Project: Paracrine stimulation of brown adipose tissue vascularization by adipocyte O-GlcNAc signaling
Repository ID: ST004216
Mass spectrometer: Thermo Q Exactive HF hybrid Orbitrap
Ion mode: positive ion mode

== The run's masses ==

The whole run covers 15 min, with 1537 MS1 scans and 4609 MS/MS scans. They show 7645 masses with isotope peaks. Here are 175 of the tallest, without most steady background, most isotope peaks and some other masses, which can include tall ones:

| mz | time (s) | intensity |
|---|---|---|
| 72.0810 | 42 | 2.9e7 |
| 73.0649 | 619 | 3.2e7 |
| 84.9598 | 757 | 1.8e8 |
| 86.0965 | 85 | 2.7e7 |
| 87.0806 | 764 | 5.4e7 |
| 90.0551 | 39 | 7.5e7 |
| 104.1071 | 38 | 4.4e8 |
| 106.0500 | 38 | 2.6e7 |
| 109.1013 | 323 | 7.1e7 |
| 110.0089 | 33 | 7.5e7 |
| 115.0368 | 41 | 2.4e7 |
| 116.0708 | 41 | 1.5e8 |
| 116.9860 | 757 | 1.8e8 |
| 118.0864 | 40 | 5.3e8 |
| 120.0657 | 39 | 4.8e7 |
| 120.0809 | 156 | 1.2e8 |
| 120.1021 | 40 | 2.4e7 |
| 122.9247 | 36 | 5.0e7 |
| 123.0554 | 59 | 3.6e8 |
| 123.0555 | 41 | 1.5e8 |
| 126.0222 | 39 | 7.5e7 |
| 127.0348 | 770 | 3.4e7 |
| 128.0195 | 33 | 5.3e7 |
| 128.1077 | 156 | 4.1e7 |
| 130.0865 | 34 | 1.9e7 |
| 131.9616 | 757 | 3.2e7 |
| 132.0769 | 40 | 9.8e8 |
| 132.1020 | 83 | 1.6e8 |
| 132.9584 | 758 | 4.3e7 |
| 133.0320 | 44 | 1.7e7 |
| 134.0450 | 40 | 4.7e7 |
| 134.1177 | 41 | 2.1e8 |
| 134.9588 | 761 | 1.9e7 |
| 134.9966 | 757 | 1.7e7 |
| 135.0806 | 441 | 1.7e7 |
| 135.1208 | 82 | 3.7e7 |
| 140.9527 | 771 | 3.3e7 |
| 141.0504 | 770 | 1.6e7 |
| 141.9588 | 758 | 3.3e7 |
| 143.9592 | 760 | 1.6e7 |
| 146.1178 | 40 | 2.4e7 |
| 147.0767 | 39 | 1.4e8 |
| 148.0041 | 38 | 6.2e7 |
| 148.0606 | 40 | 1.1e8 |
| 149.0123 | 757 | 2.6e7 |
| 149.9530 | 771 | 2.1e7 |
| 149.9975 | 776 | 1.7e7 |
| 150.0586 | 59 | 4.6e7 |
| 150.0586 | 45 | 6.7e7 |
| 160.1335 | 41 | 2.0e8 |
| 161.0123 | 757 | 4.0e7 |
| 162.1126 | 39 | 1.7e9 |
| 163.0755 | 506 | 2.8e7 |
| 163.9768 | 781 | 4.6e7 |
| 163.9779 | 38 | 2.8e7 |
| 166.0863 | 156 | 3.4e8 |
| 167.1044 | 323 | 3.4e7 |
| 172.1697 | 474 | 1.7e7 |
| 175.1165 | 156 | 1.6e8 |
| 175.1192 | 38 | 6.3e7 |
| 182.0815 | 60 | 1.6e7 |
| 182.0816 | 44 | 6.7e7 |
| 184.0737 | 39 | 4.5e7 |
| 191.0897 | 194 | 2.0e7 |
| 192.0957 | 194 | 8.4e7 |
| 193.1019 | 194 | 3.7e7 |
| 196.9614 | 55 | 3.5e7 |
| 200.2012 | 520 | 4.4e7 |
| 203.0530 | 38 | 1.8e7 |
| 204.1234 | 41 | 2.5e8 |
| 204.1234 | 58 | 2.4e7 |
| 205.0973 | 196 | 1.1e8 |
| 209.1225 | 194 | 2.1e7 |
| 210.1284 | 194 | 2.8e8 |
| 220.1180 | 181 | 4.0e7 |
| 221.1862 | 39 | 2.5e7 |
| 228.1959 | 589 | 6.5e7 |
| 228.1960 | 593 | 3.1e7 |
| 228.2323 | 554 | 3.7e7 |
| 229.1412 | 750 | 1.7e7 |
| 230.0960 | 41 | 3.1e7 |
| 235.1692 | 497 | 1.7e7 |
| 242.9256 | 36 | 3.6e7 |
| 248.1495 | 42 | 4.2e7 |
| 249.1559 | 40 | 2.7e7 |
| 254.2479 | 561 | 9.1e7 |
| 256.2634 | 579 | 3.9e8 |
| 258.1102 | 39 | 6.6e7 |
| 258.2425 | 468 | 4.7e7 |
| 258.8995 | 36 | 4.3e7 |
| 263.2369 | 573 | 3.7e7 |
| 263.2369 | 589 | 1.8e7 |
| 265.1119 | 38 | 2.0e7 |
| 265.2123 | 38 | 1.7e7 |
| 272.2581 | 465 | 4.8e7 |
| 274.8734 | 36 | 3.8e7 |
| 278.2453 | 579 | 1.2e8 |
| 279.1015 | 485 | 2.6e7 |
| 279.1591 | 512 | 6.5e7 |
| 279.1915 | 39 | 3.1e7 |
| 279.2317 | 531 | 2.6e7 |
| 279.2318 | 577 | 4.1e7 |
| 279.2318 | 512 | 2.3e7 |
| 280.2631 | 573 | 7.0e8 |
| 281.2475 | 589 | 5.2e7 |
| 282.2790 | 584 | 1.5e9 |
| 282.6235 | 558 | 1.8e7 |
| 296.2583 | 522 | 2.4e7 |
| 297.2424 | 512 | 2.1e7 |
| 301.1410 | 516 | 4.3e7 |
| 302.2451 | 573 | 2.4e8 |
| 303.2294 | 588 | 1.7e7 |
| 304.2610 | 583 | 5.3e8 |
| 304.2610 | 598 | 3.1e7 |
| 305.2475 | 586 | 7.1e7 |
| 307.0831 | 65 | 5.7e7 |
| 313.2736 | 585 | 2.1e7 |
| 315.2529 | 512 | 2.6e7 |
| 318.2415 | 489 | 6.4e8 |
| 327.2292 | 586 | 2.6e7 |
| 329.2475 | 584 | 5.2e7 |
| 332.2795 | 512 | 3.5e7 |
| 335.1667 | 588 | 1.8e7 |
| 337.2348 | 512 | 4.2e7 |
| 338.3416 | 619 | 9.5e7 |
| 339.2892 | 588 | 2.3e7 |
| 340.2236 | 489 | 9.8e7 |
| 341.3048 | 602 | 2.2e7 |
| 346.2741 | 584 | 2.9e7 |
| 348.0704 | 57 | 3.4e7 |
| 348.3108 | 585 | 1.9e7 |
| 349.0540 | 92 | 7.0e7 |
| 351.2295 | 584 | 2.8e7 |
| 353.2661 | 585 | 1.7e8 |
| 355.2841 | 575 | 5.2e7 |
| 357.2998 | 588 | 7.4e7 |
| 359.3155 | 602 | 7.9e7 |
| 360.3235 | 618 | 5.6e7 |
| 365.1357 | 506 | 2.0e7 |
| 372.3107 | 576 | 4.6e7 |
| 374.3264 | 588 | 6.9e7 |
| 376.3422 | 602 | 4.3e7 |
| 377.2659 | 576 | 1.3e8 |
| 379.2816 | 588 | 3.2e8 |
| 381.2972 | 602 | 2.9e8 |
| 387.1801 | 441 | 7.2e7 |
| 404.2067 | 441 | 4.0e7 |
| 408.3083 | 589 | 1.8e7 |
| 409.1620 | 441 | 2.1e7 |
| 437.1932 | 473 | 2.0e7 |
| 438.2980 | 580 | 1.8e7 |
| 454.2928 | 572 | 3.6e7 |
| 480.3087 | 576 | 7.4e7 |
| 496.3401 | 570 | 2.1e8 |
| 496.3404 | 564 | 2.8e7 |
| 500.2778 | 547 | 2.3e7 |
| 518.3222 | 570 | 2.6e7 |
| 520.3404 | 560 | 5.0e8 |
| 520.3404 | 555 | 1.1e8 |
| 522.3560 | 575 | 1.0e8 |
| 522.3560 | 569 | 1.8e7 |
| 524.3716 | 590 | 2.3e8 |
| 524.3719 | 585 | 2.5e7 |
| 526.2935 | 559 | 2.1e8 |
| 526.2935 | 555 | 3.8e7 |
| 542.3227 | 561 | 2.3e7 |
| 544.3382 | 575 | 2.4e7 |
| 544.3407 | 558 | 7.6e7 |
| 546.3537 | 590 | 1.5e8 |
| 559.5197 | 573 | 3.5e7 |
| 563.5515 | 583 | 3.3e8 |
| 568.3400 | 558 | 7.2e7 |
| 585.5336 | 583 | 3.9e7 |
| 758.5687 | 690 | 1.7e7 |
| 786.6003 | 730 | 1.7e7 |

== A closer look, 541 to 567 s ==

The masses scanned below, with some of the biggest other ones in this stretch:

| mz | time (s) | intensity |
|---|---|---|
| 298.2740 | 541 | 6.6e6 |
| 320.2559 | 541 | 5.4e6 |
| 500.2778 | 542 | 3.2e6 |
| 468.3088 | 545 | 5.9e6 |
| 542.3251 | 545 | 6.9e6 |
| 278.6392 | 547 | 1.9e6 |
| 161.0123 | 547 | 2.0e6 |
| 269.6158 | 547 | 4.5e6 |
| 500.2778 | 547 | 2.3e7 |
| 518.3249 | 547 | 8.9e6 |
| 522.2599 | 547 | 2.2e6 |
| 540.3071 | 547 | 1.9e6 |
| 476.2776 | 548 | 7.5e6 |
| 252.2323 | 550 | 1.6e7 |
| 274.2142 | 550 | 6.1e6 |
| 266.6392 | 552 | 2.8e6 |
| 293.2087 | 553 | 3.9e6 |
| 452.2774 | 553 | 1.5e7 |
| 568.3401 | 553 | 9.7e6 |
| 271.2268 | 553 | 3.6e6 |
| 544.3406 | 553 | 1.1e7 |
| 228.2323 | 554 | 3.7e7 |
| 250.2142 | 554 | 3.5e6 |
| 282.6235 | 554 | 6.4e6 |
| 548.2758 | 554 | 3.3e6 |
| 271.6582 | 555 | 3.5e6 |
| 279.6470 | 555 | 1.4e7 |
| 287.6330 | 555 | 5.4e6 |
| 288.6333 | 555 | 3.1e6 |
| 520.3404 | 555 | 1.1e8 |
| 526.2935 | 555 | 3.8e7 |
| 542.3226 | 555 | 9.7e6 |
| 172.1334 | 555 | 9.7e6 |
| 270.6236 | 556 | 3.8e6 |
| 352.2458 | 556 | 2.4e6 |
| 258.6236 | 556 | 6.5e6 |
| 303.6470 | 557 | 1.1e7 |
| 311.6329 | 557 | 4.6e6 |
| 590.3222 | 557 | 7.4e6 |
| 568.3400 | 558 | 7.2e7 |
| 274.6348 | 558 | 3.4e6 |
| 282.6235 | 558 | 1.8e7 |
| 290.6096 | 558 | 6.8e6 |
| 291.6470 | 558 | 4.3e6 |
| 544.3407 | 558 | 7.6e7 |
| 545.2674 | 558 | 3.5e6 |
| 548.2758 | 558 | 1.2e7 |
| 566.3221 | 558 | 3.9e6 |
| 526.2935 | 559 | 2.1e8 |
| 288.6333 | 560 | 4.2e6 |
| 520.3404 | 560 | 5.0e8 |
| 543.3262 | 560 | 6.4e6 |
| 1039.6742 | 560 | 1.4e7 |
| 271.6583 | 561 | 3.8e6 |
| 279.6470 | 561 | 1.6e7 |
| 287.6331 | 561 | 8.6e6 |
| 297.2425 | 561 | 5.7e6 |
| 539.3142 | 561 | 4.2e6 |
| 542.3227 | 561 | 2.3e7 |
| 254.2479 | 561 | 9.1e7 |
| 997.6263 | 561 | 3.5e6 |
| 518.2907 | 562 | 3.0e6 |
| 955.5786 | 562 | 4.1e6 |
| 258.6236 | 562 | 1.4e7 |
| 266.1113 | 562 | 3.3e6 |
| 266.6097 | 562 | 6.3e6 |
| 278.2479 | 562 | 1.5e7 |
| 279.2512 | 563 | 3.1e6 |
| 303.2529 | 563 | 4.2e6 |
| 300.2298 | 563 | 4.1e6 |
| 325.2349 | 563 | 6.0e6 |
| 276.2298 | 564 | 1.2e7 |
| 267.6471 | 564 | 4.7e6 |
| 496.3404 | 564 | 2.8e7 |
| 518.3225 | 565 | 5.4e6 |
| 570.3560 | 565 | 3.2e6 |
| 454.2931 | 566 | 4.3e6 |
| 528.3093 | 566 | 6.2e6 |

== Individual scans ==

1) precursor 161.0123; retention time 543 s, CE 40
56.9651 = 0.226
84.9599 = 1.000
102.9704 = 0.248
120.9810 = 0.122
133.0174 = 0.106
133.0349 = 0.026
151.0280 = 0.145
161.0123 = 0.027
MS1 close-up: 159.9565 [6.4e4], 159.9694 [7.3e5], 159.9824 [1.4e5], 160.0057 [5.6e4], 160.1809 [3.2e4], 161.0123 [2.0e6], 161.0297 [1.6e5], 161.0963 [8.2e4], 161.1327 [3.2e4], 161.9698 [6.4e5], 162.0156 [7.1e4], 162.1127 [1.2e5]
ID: Reads as calcium adduct ion (CaC4H9O4+). Confidence 0.79.

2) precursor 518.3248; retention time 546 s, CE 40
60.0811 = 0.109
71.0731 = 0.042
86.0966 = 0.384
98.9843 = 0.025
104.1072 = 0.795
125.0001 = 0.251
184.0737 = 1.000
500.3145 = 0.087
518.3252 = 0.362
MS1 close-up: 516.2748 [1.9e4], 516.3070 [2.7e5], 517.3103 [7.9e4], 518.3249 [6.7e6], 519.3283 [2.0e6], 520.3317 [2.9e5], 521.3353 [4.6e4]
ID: [M+H]+ of LPC 18:3, C26H48NO7P (rule-based lipid annotation).
Fragment ions: 60.0811: C3H10N+ | 86.0966: C5H12N+ | 104.1072: C5H14NO+ | 125.0001: C2H6O4P+ | 184.0737: C5H15NO4P+ | 500.3145: C26H47NO6P+ (loss of H2O) | 518.3252: precursor

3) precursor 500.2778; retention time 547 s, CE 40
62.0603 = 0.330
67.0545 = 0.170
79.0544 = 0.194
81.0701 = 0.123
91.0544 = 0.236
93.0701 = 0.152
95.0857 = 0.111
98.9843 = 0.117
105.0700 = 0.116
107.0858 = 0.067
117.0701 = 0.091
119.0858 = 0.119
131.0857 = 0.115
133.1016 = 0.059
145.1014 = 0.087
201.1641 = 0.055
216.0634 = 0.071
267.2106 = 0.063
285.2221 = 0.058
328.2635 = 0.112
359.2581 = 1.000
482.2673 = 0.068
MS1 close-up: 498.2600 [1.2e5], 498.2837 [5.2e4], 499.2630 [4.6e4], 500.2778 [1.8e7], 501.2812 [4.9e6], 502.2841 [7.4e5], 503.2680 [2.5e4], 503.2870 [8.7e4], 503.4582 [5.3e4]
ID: Fragments are those of a lysophosphatidylethanolamine. Mass fits LPE 20:5, C25H42NO7P, as [M+H]+.
Fragment ions: 62.0603: C2H8NO+ | 67.0545: C5H7+ | 79.0544: C6H7+ | 81.0701: C6H9+ | 91.0544: C7H7+ | 93.0701: C7H9+ | 95.0857: C7H11+ | 98.9843: H4O4P+ | 105.0700: C8H9+ | 107.0858: C8H11+ | 117.0701: C9H9+ | 119.0858: C9H11+ | 131.0857: C10H11+ | 133.1016: C10H13+ | 145.1014: C11H13+ | 201.1641: C15H21+ | 216.0634: C5H15NO6P+ | 267.2106: C20H27+ | 285.2221: C20H29O+ | 328.2635: C22H34NO+ | 359.2581: C23H35O3+ | 482.2673: C25H41NO6P+ (loss of H2O)

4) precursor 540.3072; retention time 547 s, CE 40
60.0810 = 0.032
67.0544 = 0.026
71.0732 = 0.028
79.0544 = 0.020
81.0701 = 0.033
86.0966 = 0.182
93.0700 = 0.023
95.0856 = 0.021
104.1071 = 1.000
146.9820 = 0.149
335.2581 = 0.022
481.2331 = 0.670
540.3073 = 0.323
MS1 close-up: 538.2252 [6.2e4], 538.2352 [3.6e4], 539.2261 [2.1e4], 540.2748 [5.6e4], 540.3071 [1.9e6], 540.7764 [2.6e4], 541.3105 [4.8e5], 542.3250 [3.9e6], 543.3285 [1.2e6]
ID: Comes out with scan 2, and the two masses fit one molecule, C26H48NO7P, as [M+H]+ there and [M+Na]+ here. The ion is then C26H48NNaO7P+.
Fragment ions: 86.0966: C5H12N+ | 104.1071: C5H14NO+ | 146.9820: C2H5NaO4P+ | 481.2331: C23H39NaO7P+ (loss of C3H9N) | 540.3073: precursor

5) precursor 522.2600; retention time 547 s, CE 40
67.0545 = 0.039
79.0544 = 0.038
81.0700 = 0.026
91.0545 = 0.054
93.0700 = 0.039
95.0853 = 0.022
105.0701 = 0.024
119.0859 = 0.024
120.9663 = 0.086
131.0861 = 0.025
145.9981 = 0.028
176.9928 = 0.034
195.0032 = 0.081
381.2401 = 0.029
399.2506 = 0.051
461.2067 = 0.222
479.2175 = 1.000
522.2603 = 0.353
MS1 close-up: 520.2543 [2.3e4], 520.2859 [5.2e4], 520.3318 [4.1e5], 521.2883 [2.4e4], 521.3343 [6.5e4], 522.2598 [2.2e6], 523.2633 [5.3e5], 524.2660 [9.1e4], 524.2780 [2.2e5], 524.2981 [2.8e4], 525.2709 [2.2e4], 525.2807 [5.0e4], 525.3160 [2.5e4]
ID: Elutes with scan 3, and the two masses fit one molecule, C25H42NO7P, as [M+H]+ there and [M+Na]+ here. A weak lead: LPE 20:5, C25H42NO7P, [M+Na]+. Confidence 0.58.
Fragment ions: 91.0545: C7H7+ | 195.0032: C3H9NaO6P+ | 461.2067: C23H35NaO6P+ (loss of C2H7NO) | 479.2175: C23H37NaO7P+ (loss of C2H5N) | 522.2603: precursor

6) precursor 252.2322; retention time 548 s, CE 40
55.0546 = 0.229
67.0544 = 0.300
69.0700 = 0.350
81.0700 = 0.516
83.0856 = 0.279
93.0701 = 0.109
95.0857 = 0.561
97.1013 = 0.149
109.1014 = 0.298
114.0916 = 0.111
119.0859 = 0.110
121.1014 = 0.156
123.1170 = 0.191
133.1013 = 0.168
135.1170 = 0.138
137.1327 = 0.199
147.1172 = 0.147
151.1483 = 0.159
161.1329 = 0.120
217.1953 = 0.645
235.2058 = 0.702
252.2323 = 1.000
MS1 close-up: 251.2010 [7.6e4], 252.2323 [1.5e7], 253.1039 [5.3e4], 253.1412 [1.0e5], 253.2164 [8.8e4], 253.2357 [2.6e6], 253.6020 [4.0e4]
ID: Ion C16H30NO+, likely [M+H]+ of C16H29NO; structure open. Confidence 0.80.
Fragment ions: 55.0546: C4H7+ | 67.0544: C5H7+ | 69.0700: C5H9+ | 81.0700: C6H9+ | 83.0856: C6H11+ | 93.0701: C7H9+ | 95.0857: C7H11+ | 97.1013: C7H13+ | 109.1014: C8H13+ | 114.0916: C6H12NO+ | 119.0859: C9H11+ | 121.1014: C9H13+ | 123.1170: C9H15+ | 133.1013: C10H13+ | 135.1170: C10H15+ | 137.1327: C10H17+ | 151.1483: C11H19+ | 217.1953: C16H25+ (loss of H2O + NH3) | 235.2058: C16H27O+ (loss of NH3) | 252.2323: precursor

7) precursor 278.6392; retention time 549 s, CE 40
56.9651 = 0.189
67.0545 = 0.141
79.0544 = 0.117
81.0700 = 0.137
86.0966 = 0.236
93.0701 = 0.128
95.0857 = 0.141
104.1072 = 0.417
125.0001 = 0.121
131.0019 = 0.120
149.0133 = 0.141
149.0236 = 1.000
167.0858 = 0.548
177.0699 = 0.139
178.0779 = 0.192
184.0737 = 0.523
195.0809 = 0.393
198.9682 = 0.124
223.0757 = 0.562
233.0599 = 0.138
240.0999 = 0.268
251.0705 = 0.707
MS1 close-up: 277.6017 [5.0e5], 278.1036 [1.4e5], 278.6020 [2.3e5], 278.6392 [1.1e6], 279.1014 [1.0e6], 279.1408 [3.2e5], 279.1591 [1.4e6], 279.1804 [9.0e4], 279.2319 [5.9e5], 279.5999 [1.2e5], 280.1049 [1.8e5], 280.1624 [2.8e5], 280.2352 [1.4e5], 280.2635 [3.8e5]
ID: Formula: undetermined. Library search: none. The spectrum may be mixed.

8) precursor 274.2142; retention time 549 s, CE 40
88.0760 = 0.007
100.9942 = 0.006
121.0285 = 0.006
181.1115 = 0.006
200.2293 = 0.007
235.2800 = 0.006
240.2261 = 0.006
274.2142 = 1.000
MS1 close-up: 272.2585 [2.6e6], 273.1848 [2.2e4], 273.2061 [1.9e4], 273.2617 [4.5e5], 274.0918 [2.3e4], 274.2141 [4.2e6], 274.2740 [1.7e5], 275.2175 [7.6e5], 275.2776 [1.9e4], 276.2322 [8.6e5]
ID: Elutes with scan 6, and the two masses fit one molecule, C16H29NO, as [M+H]+ there and [M+Na]+ here. That would make the ion C16H29NNaO+.

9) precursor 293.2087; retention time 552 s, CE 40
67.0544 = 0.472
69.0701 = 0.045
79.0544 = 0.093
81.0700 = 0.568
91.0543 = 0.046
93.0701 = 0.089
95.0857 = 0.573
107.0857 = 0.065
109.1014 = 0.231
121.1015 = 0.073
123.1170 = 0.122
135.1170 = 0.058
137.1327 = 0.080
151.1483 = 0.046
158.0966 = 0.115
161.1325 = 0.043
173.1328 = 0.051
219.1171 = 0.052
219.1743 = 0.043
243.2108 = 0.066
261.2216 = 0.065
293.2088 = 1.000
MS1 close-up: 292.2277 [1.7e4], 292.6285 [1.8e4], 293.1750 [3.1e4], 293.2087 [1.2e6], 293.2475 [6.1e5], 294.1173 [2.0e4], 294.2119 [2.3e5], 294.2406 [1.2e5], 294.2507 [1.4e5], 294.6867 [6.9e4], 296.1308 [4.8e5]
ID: Ion C16H30NaO3+, likely [M+Na]+ of C16H30O3; structure open. Confidence 0.90. Class: Fatty Acyls. This ion alone may not settle the call.
Fragment ions: 67.0544: C5H7+ | 69.0701: C5H9+ | 79.0544: C6H7+ | 81.0700: C6H9+ | 91.0543: C7H7+ | 93.0701: C7H9+ | 95.0857: C7H11+ | 107.0857: C8H11+ | 109.1014: C8H13+ | 121.1015: C9H13+ | 123.1170: C9H15+ | 135.1170: C10H15+ | 137.1327: C10H17+ | 151.1483: C11H19+ | 161.1325: C12H17+ | 173.1328: C13H17+ | 219.1743: C15H23O+ | 293.2088: precursor

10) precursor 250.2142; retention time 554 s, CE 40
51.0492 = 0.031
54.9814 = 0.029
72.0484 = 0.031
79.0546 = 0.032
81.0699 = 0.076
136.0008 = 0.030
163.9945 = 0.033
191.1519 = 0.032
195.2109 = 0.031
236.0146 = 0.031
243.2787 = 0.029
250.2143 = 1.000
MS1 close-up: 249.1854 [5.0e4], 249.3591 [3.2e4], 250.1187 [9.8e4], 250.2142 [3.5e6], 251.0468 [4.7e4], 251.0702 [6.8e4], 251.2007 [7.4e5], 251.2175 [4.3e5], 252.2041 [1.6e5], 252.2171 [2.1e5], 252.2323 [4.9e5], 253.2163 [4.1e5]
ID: Composition C14H29NNaO+; not identified further. This ion alone may not settle the call.

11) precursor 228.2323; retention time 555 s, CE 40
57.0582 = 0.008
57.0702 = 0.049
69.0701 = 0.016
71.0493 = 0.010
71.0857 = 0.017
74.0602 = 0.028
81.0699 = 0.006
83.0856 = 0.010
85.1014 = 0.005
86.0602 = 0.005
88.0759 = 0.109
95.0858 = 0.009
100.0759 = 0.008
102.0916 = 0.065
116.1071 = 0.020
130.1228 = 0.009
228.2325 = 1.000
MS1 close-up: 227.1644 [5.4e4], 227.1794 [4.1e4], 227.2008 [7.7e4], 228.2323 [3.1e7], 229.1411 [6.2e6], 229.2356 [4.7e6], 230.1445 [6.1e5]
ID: [M+H]+ of C14H29NO: Tetradecanamide, CCCCCCCCCCCCCC(N)=O, or an isomer much like it. Confidence 0.93.
Fragment ions: 57.0702: C4H9+ | 69.0701: C5H9+ | 71.0493: C4H7O+ | 71.0857: C5H11+ | 74.0602: C3H8NO+ | 81.0699: C6H9+ | 83.0856: C6H11+ | 85.1014: C6H13+ | 86.0602: C4H8NO+ | 88.0759: C4H10NO+ | 95.0858: C7H11+ | 100.0759: C5H10NO+ | 102.0916: C5H12NO+ | 116.1071: C6H14NO+ | 130.1228: C7H16NO+ (loss of C7H14) | 228.2325: precursor

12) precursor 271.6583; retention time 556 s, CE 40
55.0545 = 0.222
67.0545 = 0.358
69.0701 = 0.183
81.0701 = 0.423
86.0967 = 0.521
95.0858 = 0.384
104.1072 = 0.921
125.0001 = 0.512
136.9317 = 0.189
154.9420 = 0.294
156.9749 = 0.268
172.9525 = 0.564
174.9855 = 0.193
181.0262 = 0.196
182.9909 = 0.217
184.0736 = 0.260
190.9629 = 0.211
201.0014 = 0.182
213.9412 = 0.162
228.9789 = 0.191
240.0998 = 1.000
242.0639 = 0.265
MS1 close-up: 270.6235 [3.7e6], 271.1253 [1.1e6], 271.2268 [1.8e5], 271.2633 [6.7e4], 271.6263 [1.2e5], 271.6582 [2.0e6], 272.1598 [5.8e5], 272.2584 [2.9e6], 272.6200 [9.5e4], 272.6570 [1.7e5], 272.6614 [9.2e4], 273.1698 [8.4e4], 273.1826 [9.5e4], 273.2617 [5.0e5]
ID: Formula: undetermined. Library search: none. The spectrum may be mixed.

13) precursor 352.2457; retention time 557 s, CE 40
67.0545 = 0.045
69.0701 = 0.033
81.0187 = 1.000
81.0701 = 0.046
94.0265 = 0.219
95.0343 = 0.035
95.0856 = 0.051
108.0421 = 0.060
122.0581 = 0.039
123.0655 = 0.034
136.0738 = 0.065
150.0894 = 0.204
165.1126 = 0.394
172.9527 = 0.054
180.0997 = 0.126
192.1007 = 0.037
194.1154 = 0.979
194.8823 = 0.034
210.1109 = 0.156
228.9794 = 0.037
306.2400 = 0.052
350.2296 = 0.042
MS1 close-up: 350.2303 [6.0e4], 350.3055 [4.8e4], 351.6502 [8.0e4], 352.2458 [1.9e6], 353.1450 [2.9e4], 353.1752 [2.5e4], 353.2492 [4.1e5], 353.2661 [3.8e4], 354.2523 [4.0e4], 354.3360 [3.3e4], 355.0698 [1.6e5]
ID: Ion C18H35NNaO4+, likely [M+Na]+ of C18H35NO4; structure open. Confidence 0.76.
Candidates for C18H35NO4 [M+Na]+, with the chance of each: CCCCCCCCC1OOC(CCCCCCCC(N)=O)O1 (in silico) (0.19) | none of these (0.81)
Fragment ions: 67.0545: C5H7+ | 81.0701: C6H9+ | 94.0265: C3H5NNaO+ | 95.0856: C7H11+ | 108.0421: C4H7NNaO+ | 136.0738: C6H11NNaO+ | 150.0894: C7H13NNaO+ | 165.1126: C7H17O4+ | 180.0997: C8H15NNaO2+ | 194.1154: C9H17NNaO2+ | 210.1109: C9H17NNaO3+ | 306.2400: C17H33NNaO2+ (loss of CH2O2)

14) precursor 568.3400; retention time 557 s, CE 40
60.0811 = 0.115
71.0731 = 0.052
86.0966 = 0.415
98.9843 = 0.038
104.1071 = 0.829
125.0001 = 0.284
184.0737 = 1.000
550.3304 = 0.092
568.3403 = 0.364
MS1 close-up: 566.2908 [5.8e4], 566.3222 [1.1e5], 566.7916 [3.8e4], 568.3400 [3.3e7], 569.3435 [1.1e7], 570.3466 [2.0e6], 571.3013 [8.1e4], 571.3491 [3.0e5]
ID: lysophosphatidylcholine; LPC 22:6; C30H50NO7P; [M+H]+.
Fragment ions: 60.0811: C3H10N+ | 86.0966: C5H12N+ | 104.1071: C5H14NO+ | 125.0001: C2H6O4P+ | 184.0737: C5H15NO4P+ | 550.3304: C30H49NO6P+ (loss of H2O) | 568.3403: precursor

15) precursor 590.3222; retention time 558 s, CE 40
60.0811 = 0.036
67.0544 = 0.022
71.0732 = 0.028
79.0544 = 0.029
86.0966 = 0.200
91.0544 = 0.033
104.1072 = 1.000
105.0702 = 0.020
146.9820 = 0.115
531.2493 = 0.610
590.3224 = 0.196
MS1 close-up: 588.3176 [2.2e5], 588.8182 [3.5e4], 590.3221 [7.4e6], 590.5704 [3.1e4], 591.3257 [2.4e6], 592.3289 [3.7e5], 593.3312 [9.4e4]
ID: Appears at about the same time as scan 14, and the two masses fit one molecule, C30H50NO7P, as [M+H]+ there and [M+Na]+ here. A weak lead: LPC 22:6, C30H50NO7P, [M+Na]+. Confidence 0.69.
Fragment ions: 86.0966: C5H12N+ | 104.1072: C5H14NO+ | 146.9820: C2H5NaO4P+ | 531.2493: C27H41NaO7P+ (loss of C3H9N) | 590.3224: precursor

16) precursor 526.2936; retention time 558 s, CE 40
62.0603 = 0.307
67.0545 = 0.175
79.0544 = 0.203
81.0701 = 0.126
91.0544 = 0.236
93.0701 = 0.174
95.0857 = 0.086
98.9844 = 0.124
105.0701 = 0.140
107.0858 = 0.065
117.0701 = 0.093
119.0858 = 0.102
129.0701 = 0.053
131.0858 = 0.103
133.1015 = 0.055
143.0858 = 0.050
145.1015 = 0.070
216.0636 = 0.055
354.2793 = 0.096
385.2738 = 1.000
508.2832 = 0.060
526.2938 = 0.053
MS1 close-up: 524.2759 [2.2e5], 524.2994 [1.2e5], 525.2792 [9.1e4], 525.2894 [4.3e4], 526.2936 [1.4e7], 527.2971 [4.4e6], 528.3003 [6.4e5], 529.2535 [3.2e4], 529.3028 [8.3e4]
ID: LPE 22:6, C27H44NO7P, [M+H]+; lysophosphatidylethanolamine by its class-specific fragments.
Fragment ions: 62.0603: C2H8NO+ | 67.0545: C5H7+ | 79.0544: C6H7+ | 81.0701: C6H9+ | 91.0544: C7H7+ | 93.0701: C7H9+ | 95.0857: C7H11+ | 98.9844: H4O4P+ | 105.0701: C8H9+ | 107.0858: C8H11+ | 117.0701: C9H9+ | 119.0858: C9H11+ | 129.0701: C10H9+ | 131.0858: C10H11+ | 133.1015: C10H13+ | 143.0858: C11H11+ | 145.1015: C11H13+ | 216.0636: C5H15NO6P+ | 354.2793: C24H36NO+ | 385.2738: C25H37O3+ | 508.2832: C27H43NO6P+ (loss of H2O) | 526.2938: precursor

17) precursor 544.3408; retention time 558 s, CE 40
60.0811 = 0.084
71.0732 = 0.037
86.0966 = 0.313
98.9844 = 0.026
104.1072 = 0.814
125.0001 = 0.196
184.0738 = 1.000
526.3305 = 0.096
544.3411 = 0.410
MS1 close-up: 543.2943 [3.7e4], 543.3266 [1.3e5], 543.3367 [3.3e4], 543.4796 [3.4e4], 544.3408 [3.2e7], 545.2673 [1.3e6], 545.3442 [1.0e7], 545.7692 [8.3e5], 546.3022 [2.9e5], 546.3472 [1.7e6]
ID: LPC 20:4, C28H50NO7P, [M+H]+; lysophosphatidylcholine by its class-specific fragments.
Fragment ions: 60.0811: C3H10N+ | 86.0966: C5H12N+ | 104.1072: C5H14NO+ | 125.0001: C2H6O4P+ | 184.0738: C5H15NO4P+ | 526.3305: C28H49NO6P+ (loss of H2O) | 544.3411: precursor

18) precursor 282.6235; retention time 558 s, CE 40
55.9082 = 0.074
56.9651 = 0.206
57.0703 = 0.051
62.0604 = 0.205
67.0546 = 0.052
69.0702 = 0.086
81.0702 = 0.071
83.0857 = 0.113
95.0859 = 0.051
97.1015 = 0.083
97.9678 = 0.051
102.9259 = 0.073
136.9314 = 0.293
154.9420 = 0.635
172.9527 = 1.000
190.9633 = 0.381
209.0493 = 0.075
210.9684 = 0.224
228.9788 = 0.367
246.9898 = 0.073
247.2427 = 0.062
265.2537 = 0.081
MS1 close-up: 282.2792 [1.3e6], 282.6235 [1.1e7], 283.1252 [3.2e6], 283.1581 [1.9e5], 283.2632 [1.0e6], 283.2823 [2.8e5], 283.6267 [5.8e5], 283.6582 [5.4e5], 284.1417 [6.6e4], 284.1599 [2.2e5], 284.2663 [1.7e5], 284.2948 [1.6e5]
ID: Reads as multiply charged ion. This ion alone may not settle the call. Confidence 0.90.

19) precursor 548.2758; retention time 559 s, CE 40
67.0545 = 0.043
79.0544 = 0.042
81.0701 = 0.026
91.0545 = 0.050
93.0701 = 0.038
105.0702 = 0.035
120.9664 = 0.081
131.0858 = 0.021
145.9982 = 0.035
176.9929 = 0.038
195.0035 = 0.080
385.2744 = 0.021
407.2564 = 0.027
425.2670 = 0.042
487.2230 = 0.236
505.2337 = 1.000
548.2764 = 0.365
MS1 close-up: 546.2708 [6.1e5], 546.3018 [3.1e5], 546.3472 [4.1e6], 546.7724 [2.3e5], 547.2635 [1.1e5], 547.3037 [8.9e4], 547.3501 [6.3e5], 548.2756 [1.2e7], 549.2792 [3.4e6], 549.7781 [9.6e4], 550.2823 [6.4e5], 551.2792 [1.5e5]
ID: Appears at about the same time as scan 16, and together they fit one molecule, C27H44NO7P, as [M+H]+ there and [M+Na]+ here. Likely the lipid LPE 22:6 (C27H44NO7P, [M+Na]+). Confidence 0.78.
Fragment ions: 67.0545: C5H7+ | 79.0544: C6H7+ | 91.0545: C7H7+ | 195.0035: C3H9NaO6P+ | 487.2230: C25H37NaO6P+ (loss of C2H7NO) | 505.2337: C25H39NaO7P+ (loss of C2H5N) | 548.2764: precursor

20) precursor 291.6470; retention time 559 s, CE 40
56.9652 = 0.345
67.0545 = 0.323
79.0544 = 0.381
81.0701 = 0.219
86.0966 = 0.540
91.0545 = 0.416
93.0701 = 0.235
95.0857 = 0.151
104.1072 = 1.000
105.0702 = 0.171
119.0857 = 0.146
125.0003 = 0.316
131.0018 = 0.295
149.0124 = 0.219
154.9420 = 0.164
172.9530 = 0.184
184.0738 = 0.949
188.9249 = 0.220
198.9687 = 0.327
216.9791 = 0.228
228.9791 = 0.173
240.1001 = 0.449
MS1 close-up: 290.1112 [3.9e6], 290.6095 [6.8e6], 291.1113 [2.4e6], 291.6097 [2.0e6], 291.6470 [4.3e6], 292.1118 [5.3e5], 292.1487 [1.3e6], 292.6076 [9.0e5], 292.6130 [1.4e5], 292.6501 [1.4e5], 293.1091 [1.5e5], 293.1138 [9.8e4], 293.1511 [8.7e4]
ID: Formula: undetermined. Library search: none. The spectrum may be mixed.

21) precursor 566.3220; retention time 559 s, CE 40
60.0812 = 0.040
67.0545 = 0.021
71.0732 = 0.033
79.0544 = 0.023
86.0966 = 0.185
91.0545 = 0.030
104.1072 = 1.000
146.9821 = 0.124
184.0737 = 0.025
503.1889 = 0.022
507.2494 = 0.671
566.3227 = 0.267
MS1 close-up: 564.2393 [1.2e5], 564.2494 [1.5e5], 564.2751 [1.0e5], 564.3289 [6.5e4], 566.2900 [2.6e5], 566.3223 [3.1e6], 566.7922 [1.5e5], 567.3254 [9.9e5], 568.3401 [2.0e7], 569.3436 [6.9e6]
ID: Appears at about the same time as scan 17, and the two masses fit one molecule, C28H50NO7P, as [M+H]+ there and [M+Na]+ here. So this ion is probably C28H50NNaO7P+.
Fragment ions: 86.0966: C5H12N+ | 104.1072: C5H14NO+ | 146.9821: C2H5NaO4P+ | 507.2494: C25H41NaO7P+ (loss of C3H9N) | 566.3227: precursor

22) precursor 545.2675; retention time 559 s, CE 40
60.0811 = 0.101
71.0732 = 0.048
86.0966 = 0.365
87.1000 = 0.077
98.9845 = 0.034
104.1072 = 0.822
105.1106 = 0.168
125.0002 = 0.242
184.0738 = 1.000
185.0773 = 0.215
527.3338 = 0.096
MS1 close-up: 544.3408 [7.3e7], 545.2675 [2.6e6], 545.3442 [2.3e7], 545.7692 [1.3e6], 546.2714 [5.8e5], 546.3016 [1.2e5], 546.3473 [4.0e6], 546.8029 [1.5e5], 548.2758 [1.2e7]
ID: Formula: undetermined. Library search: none. The spectrum may be mixed.

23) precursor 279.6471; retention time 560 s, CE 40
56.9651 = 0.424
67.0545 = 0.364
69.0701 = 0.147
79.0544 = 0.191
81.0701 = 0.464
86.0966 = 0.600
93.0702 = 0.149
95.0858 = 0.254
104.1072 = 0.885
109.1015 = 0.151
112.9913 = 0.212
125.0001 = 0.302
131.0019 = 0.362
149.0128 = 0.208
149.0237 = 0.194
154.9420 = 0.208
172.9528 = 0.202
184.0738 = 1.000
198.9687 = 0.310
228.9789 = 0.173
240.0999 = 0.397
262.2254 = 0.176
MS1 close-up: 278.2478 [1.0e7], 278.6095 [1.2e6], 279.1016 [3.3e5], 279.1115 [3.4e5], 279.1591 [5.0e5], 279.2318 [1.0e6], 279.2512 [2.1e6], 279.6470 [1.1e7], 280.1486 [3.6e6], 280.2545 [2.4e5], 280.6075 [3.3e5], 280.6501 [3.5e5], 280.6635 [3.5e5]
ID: Reads as multiply charged ion. This ion alone may not settle the call. Confidence 0.90.

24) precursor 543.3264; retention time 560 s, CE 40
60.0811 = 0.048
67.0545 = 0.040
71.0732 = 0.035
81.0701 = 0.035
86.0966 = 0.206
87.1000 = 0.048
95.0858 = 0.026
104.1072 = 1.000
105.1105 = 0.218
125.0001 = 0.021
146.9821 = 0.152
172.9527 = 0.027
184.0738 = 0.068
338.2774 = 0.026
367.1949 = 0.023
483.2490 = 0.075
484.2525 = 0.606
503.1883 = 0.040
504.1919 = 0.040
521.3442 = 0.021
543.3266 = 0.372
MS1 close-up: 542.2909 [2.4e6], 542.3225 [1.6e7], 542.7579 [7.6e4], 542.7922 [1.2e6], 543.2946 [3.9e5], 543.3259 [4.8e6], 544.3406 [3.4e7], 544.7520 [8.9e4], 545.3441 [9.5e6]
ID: Likely the lipid LPC 18:2 (C26H50NO7P, [M+Na]+). The selected precursor is its M+1 isotope peak. Confidence 0.87.

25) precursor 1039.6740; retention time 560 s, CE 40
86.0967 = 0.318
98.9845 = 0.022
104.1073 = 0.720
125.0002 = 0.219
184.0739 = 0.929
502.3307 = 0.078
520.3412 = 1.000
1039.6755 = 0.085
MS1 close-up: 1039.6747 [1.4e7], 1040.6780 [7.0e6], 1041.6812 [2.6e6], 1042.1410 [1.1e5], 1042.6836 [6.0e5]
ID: Tentative composition C52H101N2O14P2+. Confidence 0.84.
Fragment ions: 86.0967: C5H12N+ | 104.1073: C5H14NO+ | 125.0002: C2H6O4P+ | 184.0739: C5H15NO4P+ | 1039.6755: precursor

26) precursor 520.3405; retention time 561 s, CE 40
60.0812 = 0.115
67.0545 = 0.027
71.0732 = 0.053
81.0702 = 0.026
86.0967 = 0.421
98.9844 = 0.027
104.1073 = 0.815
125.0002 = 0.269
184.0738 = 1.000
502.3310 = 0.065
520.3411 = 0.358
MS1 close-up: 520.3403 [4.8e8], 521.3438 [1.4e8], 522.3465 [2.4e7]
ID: Level 3: LPC 18:2 | C26H50NO7P | [M+H]+.
Fragment ions: 60.0812: C3H10N+ | 86.0967: C5H12N+ | 104.1073: C5H14NO+ | 125.0002: C2H6O4P+ | 184.0738: C5H15NO4P+ | 502.3310: C26H49NO6P+ (loss of H2O) | 520.3411: precursor

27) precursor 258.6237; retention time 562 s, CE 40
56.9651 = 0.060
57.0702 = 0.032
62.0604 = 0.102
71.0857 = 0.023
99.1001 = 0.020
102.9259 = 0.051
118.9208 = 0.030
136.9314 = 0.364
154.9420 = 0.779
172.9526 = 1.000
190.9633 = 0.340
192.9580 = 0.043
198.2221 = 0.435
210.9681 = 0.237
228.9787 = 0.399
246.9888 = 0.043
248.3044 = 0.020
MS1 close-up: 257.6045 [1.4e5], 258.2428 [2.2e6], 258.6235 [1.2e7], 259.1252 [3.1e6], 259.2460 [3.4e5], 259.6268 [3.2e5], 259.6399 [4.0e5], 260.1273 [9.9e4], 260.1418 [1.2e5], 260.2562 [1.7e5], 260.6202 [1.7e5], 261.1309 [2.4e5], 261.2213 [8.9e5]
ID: Reads as multiply charged ion. This ion alone may not settle the call. Confidence 0.90.

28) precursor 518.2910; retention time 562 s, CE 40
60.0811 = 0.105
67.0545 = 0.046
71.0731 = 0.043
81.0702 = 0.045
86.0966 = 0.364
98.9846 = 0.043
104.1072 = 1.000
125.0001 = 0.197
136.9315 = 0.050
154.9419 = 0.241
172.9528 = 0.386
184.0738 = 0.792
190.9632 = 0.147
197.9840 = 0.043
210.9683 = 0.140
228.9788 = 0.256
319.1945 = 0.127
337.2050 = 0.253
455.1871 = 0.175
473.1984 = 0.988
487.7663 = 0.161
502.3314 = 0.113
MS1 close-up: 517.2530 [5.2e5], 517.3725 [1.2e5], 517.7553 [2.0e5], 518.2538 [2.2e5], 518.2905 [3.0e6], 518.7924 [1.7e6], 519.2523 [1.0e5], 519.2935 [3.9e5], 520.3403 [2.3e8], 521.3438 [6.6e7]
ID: Formula: undetermined. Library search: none.

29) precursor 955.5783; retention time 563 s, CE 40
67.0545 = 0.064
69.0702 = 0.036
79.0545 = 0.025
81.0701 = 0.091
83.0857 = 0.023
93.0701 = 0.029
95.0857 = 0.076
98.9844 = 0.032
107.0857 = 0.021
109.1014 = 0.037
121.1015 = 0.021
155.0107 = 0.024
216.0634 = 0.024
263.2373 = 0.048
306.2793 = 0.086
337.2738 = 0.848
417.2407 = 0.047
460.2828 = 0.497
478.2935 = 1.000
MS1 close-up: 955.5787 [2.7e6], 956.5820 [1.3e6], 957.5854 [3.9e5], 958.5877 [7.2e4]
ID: Tentative composition C46H89N2O14P2+. Confidence 0.83. Class: Glycerophospholipids.
Fragment ions: 67.0545: C5H7+ | 81.0701: C6H9+ | 95.0857: C7H11+ | 263.2373: C18H31O+ | 306.2793: C20H36NO+ | 337.2738: C21H37O3+ | 460.2828: C23H43NO6P+ | 478.2935: C23H45NO7P+

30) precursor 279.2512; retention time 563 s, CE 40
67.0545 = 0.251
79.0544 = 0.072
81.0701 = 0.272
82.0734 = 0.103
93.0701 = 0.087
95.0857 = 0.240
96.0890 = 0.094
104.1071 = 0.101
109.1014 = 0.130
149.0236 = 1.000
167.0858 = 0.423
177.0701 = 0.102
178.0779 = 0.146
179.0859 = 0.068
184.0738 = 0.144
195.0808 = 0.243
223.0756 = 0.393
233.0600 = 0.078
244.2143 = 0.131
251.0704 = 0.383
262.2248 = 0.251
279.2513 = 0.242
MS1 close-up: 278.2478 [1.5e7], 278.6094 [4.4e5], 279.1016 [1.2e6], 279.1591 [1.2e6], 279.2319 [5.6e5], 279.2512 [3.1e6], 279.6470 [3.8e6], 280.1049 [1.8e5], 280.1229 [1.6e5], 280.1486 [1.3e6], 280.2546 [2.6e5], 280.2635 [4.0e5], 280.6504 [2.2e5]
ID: Composition C18H32NO+; not identified further. The selected precursor is its M+1 isotope peak. The spectrum may be mixed.

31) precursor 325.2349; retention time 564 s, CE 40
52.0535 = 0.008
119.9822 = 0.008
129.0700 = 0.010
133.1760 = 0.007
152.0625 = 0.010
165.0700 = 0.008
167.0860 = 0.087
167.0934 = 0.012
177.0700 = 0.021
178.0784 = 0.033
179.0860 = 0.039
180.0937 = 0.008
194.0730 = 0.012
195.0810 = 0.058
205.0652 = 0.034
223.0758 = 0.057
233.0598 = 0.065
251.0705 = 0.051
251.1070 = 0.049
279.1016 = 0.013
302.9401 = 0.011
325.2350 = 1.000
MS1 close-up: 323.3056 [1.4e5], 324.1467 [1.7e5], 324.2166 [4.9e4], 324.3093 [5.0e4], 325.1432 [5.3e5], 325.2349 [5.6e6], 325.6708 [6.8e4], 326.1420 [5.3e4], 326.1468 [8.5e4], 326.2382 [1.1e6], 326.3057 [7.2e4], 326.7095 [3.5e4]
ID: Composition C17H34NaO4+; not identified further. This ion alone may not settle the call.

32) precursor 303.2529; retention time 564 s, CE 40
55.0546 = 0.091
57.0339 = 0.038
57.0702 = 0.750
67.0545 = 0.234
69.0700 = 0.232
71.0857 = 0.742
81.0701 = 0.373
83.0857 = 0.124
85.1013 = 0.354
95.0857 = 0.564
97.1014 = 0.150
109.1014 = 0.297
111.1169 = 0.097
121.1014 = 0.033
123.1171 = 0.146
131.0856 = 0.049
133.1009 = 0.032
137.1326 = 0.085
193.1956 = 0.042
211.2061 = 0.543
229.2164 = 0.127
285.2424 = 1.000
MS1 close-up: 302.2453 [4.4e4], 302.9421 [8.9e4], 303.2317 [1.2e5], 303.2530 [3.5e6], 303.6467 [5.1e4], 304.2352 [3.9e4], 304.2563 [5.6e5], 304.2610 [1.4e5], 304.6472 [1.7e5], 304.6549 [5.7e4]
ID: MG 14:0, C17H34O4, [M+H]+ (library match).
Fragment ions: 55.0546: C4H7+ | 57.0339: C3H5O+ | 57.0702: C4H9+ | 67.0545: C5H7+ | 69.0700: C5H9+ | 71.0857: C5H11+ | 81.0701: C6H9+ | 83.0857: C6H11+ | 85.1013: C6H13+ | 95.0857: C7H11+ | 97.1014: C7H13+ | 109.1014: C8H13+ | 111.1169: C8H15+ | 123.1171: C9H15+ | 137.1326: C10H17+ | 211.2061: C14H27O+ (loss of C3H8O3) | 229.2164: C14H29O2+ (loss of C3H6O2) | 285.2424: C17H33O3+ (loss of H2O)

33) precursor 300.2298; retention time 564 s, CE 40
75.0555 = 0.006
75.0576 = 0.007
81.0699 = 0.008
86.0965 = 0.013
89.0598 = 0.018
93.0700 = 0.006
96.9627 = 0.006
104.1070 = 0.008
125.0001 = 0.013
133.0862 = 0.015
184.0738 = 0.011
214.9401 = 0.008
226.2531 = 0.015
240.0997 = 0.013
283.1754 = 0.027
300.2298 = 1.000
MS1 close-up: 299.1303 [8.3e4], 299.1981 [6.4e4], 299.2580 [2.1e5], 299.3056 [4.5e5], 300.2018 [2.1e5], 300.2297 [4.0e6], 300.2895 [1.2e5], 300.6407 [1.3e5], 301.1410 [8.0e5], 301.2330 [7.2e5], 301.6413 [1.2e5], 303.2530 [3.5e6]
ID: Formula: undetermined. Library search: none.

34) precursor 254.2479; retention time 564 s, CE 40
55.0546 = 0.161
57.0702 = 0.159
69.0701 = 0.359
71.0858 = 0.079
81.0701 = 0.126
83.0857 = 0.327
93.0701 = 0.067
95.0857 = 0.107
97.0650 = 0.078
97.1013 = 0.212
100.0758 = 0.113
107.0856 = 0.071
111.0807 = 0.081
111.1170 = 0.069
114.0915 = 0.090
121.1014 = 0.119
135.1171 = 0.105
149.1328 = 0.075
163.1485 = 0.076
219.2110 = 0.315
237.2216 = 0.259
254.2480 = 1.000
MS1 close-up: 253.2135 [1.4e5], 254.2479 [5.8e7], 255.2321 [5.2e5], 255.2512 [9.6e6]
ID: Ion C16H32NO+, likely [M+H]+ of C16H31NO; structure open. Confidence 0.75.
Fragment ions: 55.0546: C4H7+ | 57.0702: C4H9+ | 69.0701: C5H9+ | 71.0858: C5H11+ | 81.0701: C6H9+ | 83.0857: C6H11+ | 93.0701: C7H9+ | 95.0857: C7H11+ | 97.0650: C6H9O+ | 97.1013: C7H13+ | 100.0758: C5H10NO+ | 107.0856: C8H11+ | 111.0807: C7H11O+ | 111.1170: C8H15+ | 114.0915: C6H12NO+ | 121.1014: C9H13+ | 135.1171: C10H15+ | 219.2110: C16H27+ (loss of H2O + NH3) | 237.2216: C16H29O+ (loss of NH3) | 254.2480: precursor

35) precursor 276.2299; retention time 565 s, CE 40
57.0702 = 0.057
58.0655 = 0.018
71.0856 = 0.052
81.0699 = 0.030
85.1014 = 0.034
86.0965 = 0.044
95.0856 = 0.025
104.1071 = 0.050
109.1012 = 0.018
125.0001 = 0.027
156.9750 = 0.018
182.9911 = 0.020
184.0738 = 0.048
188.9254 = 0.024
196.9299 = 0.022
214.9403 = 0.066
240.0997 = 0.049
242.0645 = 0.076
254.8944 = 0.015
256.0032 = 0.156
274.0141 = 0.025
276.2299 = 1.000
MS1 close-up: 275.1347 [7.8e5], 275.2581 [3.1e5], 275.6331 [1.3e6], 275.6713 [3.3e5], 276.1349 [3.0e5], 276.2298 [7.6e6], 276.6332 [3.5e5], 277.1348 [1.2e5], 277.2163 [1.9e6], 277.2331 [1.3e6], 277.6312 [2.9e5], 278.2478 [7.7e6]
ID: Formula: undetermined. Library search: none.

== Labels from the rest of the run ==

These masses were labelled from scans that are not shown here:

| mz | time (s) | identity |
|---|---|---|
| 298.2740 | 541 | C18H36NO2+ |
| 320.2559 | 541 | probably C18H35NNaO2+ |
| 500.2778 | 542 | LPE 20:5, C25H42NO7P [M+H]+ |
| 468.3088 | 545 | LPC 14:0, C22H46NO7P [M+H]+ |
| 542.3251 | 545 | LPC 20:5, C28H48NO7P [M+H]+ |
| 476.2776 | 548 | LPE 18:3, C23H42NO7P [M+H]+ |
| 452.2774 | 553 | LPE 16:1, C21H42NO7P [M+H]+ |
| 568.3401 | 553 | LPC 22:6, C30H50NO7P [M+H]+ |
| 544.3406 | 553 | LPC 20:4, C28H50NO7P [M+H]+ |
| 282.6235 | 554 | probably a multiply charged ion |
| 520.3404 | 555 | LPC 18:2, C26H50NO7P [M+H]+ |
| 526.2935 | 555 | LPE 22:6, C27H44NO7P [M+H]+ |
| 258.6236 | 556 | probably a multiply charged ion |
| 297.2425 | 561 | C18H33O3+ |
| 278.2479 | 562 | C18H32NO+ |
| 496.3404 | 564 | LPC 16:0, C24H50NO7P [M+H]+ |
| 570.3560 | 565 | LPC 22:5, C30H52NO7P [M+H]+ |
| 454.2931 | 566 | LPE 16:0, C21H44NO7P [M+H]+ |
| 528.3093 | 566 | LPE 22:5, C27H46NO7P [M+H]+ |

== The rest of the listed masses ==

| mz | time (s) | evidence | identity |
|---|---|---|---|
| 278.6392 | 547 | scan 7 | unknown |
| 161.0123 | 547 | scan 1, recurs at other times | probably a calcium adduct ion (perhaps background, or a peak's tail) |
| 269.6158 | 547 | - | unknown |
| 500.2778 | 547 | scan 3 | LPE 20:5, C25H42NO7P [M+H]+ |
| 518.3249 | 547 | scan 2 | LPC 18:3, C26H48NO7P [M+H]+ |
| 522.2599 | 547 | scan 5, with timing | probably [M+Na]+ of the molecule that gives 500.2778 (LPE 20:5) |
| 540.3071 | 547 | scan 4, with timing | probably [M+Na]+ of the molecule that gives 518.3249 (LPC 18:3) |
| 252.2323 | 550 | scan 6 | probably C16H29NO [M+H]+ |
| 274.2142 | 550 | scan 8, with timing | probably [M+Na]+ of the molecule that gives 252.2323 (C16H29NO) |
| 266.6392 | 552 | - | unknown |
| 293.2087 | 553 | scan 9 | probably C16H30O3 [M+Na]+ |
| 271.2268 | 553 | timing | probably [M+H]+ of the molecule that gives 293.2087 (C16H30O3) |
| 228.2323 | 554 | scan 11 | Tetradecanamide or an isomer, C14H29NO [M+H]+, usually a lab contaminant |
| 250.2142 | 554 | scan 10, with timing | probably [M+Na]+ of the molecule that gives 228.2323 (Tetradecanamide or an isomer), usually a lab contaminant |
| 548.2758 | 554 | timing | probably [M+Na]+ of the molecule that gives 526.2935 (LPE 22:6) |
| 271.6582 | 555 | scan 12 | unknown |
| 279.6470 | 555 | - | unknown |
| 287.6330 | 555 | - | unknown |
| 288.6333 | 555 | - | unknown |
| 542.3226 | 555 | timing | probably [M+Na]+ of the molecule that gives 520.3404 (LPC 18:2) |
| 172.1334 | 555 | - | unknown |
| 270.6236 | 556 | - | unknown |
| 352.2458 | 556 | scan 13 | probably C18H35NO4 [M+Na]+ |
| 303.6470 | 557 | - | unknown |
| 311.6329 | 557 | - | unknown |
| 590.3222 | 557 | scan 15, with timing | probably [M+Na]+ of the molecule that gives 568.3400 (LPC 22:6) |
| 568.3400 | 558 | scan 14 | LPC 22:6, C30H50NO7P [M+H]+ |
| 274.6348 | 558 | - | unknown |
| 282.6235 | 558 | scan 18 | probably a multiply charged ion |
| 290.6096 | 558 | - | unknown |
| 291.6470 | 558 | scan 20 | unknown |
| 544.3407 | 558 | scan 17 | LPC 20:4, C28H50NO7P [M+H]+ |
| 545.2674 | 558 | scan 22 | unknown |
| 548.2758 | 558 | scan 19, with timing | probably [M+Na]+ of the molecule that gives 526.2935 (LPE 22:6) |
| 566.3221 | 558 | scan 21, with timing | probably [M+Na]+ of the molecule that gives 544.3407 (LPC 20:4) |
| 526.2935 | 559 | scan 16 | LPE 22:6, C27H44NO7P [M+H]+ |
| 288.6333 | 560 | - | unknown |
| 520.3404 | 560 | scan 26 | LPC 18:2, C26H50NO7P [M+H]+ |
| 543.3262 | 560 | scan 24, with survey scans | probably an isotope peak of 542.3227 |
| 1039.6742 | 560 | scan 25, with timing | probably [2M+H]+ of the molecule that gives 520.3404 (LPC 18:2) |
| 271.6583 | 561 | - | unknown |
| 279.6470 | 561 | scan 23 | probably a multiply charged ion |
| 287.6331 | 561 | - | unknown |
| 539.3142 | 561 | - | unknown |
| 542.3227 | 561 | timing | probably [M+Na]+ of the molecule that gives 520.3404 (LPC 18:2) |
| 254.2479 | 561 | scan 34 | probably C16H31NO [M+H]+ |
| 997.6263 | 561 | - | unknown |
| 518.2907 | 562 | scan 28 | unknown |
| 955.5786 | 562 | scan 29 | tentatively C46H89N2O14P2+ |
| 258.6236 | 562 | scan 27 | probably a multiply charged ion |
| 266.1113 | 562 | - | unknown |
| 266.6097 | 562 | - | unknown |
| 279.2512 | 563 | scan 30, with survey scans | probably an isotope peak of 278.2479 |
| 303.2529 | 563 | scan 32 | putatively MG 14:0, C17H34O4 [M+H]+ |
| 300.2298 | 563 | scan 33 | unknown |
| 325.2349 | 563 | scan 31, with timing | probably [M+Na]+ of the molecule that gives 303.2529 (putatively MG 14:0) |
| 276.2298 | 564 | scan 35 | unknown |
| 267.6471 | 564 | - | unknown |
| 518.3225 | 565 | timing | probably [M+Na]+ of the molecule that gives 496.3404 (LPC 16:0) |

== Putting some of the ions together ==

- At 547 s, 2 masses probably come from one molecule, LPE 20:5 (C25H42NO7P): 500.2778 [M+H]+ and 522.2599 [M+Na]+.
- At 547 s, 2 masses probably come from one molecule, LPC 18:3 (C26H48NO7P): 518.3249 [M+H]+ and 540.3071 [M+Na]+.
- At 550 s, 2 masses probably come from one molecule, C16H29NO: 252.2323 [M+H]+ and 274.2142 [M+Na]+.
- At 553 s, 2 masses probably come from one molecule, C16H30O3: 293.2087 [M+Na]+ and 271.2268 [M+H]+.
- At 554 s, 2 masses probably come from one molecule, Tetradecanamide or an isomer (C14H29NO), usually a lab contaminant: 228.2323 [M+H]+ and 250.2142 [M+Na]+.
- At 555 s, 2 masses probably come from one molecule, LPC 18:2 (C26H50NO7P): 520.3404 [M+H]+ and 542.3226 [M+Na]+.
- At 555 s, 2 masses probably come from one molecule, LPE 22:6 (C27H44NO7P): 526.2935 [M+H]+ and 548.2758 [M+Na]+.
- At 558 s, 2 masses probably come from one molecule, LPC 22:6 (C30H50NO7P): 568.3400 [M+H]+ and 590.3222 [M+Na]+.
- At 558 s, 2 masses probably come from one molecule, LPC 20:4 (C28H50NO7P): 544.3407 [M+H]+ and 566.3221 [M+Na]+.
- At 559 s, 2 masses probably come from one molecule, LPE 22:6 (C27H44NO7P): 526.2935 [M+H]+ and 548.2758 [M+Na]+.
- At 560 s, 3 masses probably come from one molecule, LPC 18:2 (C26H50NO7P): 520.3404 [M+H]+, 542.3227 [M+Na]+ and 1039.6742 [2M+H]+.
- At 563 s, 2 masses probably come from one molecule, putatively MG 14:0 (C17H34O4): 303.2529 [M+H]+ and 325.2349 [M+Na]+.
- At 564 s, 2 masses probably come from one molecule, LPC 16:0 (C24H50NO7P): 496.3404 [M+H]+ and 518.3225 [M+Na]+.